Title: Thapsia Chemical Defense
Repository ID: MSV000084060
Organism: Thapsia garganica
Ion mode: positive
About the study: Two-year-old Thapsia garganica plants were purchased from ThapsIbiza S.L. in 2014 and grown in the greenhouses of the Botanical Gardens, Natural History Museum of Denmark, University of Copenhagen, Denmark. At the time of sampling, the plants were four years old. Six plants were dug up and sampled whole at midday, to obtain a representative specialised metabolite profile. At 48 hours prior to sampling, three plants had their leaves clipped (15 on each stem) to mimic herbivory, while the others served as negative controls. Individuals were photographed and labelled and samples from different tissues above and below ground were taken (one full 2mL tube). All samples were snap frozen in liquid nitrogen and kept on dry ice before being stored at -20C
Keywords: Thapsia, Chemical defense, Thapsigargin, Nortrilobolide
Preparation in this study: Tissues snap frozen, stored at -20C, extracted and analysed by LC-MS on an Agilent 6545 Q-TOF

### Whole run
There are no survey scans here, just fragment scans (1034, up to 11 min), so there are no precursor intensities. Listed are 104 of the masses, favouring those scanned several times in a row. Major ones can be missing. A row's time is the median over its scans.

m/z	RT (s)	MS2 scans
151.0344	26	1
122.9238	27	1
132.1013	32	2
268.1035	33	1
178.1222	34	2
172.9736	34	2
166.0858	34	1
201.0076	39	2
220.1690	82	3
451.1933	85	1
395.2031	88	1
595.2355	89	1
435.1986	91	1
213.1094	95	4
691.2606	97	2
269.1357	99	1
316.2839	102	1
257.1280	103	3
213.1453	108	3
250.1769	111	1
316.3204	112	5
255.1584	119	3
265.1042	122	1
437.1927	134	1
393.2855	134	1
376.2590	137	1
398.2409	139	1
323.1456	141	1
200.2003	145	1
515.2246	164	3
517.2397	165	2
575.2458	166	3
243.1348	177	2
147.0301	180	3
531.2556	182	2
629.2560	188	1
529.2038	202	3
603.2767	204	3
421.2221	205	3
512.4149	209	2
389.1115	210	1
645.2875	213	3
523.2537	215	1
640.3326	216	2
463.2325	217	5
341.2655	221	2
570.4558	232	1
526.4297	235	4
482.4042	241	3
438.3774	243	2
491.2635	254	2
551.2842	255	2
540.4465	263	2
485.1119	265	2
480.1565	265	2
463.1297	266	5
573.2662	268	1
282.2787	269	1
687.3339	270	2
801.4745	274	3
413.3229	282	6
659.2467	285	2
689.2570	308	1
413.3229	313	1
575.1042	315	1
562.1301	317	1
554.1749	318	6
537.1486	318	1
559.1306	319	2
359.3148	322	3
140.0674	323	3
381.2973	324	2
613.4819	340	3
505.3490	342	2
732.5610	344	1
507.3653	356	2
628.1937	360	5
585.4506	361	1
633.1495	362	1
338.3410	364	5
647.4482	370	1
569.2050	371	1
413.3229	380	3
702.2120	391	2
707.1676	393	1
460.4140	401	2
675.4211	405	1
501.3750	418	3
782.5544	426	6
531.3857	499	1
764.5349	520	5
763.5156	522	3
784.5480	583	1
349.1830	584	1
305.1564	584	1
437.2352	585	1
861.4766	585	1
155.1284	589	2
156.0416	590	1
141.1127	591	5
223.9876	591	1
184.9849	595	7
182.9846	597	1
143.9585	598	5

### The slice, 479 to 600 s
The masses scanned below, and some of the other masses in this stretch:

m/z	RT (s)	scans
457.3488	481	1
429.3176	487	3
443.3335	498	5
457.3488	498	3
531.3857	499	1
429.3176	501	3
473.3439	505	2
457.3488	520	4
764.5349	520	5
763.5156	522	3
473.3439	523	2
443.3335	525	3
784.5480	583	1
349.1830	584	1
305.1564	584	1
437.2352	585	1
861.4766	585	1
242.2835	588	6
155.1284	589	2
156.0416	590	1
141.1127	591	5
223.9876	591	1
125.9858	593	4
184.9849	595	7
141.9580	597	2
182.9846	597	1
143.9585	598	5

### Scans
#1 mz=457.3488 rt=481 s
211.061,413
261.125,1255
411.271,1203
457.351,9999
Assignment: Tentative composition C24H50NaO6+. This scan alone may not settle the call.

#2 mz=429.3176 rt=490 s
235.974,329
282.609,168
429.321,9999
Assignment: Tentative composition C22H46NaO6+. This scan alone may not settle the call.

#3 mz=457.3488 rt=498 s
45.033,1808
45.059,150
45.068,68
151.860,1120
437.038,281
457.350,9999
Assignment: Tentative composition C24H50NaO6+. This scan alone may not settle the call. Confidence 0.60.
Ranked candidates for C24H50O6 [M+Na]+: CCCCCCCCCCCCCCOCCOCCOCCOCCOCCO (0.22) | other (0.78)

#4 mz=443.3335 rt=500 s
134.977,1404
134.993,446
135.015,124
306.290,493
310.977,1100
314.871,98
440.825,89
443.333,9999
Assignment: Tentative composition C23H48NaO6+. This scan alone may not settle the call.

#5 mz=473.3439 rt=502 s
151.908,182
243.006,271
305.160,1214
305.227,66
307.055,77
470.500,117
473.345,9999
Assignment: Tentative composition C24H50NaO7+.

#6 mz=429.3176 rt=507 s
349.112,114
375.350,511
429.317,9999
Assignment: Tentative composition C22H46NaO6+. This scan alone may not settle the call.

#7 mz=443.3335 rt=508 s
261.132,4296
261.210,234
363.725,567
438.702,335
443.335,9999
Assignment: Tentative composition C23H48NaO6+. This scan alone may not settle the call. Confidence 0.85.
Ranked candidates for C23H48O6 [M+Na]+: 2-[2-[2-[2-(2-tridecoxyethoxy)ethoxy]ethoxy]ethoxy]ethanol, CCCCCCCCCCCCCOCCOCCOCCOCCOCCO (0.19) | CC(C)CCCCCCCCCCOCCOCCOCCOCCOCCO (0.03) | CCCCCCCCCC(CCC)OCCOCCOCCOCCOCCO (0.03) | other (0.75)

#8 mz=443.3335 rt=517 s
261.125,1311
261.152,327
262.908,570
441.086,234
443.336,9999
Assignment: Tentative composition C23H48NaO6+. This scan alone may not settle the call.

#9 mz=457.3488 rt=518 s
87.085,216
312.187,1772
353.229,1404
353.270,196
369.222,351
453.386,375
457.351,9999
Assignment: Tentative composition C24H50NaO6+. This scan alone may not settle the call.

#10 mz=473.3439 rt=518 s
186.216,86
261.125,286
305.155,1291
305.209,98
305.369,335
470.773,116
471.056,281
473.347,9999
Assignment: Tentatively Hexaethylene glycol monododecyl ether, CCCCCCCCCCCCOCCOCCOCCOCCOCCOCCO or a related isomer (C24H50O7, [M+Na]+). This scan alone may not settle the call. Confidence 0.50.

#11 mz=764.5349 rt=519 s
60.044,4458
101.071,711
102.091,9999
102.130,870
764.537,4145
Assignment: Fragments with one fitting formula: 101.071 C4H9N2O+, 60.044 C2H6NO+.

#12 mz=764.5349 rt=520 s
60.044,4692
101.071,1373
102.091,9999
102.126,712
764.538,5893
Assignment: Fragments with one fitting formula: 101.071 C4H9N2O+, 60.044 C2H6NO+.

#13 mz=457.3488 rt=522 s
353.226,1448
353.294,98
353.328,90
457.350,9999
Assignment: Tentative composition C24H50NaO6+. This scan alone may not settle the call.

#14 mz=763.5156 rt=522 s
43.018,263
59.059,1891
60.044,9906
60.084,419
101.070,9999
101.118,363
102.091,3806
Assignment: Fragments with one fitting formula: 101.070 C4H9N2O+, 60.044 C2H6NO+, 59.059 C2H7N2+.

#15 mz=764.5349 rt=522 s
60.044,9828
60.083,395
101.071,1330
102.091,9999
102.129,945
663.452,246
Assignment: Fragments with one fitting formula: 101.071 C4H9N2O+, 60.044 C2H6NO+.

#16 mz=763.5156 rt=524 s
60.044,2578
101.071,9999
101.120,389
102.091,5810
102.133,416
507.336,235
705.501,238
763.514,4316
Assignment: Fragments with one fitting formula: 101.071 C4H9N2O+, 60.044 C2H6NO+.

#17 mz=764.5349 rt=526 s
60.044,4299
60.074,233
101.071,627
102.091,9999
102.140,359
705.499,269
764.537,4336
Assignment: Fragments with one fitting formula: 101.071 C4H9N2O+, 60.044 C2H6NO+.

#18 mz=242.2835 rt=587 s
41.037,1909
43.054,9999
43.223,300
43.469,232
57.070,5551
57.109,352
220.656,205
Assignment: Assigned product ions: 57.070 C4H9+, 43.054 C3H7+. Composition C16H36N+; not identified further. Confidence 1.00.

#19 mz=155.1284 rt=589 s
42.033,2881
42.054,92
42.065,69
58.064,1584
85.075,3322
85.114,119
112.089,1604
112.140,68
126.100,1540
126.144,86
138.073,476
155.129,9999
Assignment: Likely formula C7H14N4 ([M+H]+, ion C7H15N4+). This scan alone may not settle the call. Confidence 0.83.
Ranked candidates for C7H14N4 [M+H]+: 1,3,6,8-tetrazatricyclo[4.3.1.13,8]undecane, C1CN2CN3CN1CN(C2)C3 (0.17) | 2-methyl-1,3,5,7-tetrazatricyclo[3.3.1.13,7]decane, CC1N2CN3CN(C2)CN1C3 (0.07) | CN1CN2CC(=N)CN(C1)C2 (in silico) (0.03) | other (0.73)

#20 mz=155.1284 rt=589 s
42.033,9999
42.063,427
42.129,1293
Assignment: Likely formula C7H14N4 ([M+H]+, ion C7H15N4+). This scan alone may not settle the call. Confidence 0.78.

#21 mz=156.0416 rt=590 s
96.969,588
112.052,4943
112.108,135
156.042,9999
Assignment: Mass differences fit CO2 to 112.052, C3H9N to 96.969. Composition C3H11NO4P+; not identified further. This scan alone may not settle the call. Confidence 0.93.

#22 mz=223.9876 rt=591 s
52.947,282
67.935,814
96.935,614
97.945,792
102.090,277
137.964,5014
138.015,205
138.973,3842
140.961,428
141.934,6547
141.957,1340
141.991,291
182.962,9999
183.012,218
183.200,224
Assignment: Reads as inorganic or metal-containing ion. Confidence 0.80.

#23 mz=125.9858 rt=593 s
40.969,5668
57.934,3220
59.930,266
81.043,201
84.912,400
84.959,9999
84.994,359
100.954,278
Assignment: Reads as inorganic or metal-containing ion. This scan alone may not settle the call. Confidence 0.77.

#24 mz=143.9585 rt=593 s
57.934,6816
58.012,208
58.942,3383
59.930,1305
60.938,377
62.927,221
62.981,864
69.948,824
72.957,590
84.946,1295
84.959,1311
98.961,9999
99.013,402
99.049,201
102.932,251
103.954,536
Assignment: Reads as inorganic or metal-containing ion. Confidence 0.80.

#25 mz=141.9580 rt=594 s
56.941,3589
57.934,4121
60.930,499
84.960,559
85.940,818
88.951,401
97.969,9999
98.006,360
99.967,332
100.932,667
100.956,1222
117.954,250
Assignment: Reads as inorganic or metal-containing ion. Confidence 0.80.

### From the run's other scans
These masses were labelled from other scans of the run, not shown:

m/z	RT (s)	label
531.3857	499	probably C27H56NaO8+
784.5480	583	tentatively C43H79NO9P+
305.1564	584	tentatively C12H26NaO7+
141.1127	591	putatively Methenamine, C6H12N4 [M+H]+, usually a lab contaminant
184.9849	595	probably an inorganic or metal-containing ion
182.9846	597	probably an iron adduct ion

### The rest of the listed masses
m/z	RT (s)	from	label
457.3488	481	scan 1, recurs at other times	tentatively C24H50NaO6+ (perhaps background, or a peak's tail)
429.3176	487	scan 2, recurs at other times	tentatively C22H46NaO6+ (perhaps background, or a peak's tail)
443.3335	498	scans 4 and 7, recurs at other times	tentatively C23H48NaO6+ (perhaps background, or a peak's tail)
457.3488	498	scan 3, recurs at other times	tentatively C24H50NaO6+ (perhaps background, or a peak's tail)
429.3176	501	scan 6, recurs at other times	tentatively C22H46NaO6+ (perhaps background, or a peak's tail)
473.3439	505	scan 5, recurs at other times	tentatively C24H50NaO7+ (perhaps background, or a peak's tail)
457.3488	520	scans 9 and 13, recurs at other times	tentatively C24H50NaO6+ (perhaps background, or a peak's tail)
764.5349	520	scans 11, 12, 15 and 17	no label
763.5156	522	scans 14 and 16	no label
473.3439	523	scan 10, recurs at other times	tentatively Hexaethylene glycol monododecyl ether or an isomer, C24H50O7 [M+Na]+, usually a lab contaminant (perhaps background, or a peak's tail)
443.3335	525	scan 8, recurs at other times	tentatively C23H48NaO6+ (perhaps background, or a peak's tail)
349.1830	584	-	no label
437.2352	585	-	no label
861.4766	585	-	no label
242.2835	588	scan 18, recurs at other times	C16H36N+ (perhaps background, or a peak's tail)
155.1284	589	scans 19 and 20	probably C7H14N4 [M+H]+
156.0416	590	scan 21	probably C3H11NO4P+
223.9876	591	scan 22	probably an inorganic or metal-containing ion
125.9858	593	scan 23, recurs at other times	probably an inorganic or metal-containing ion (perhaps background, or a peak's tail)
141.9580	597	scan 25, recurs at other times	probably an inorganic or metal-containing ion (perhaps background, or a peak's tail)
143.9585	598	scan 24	probably an inorganic or metal-containing ion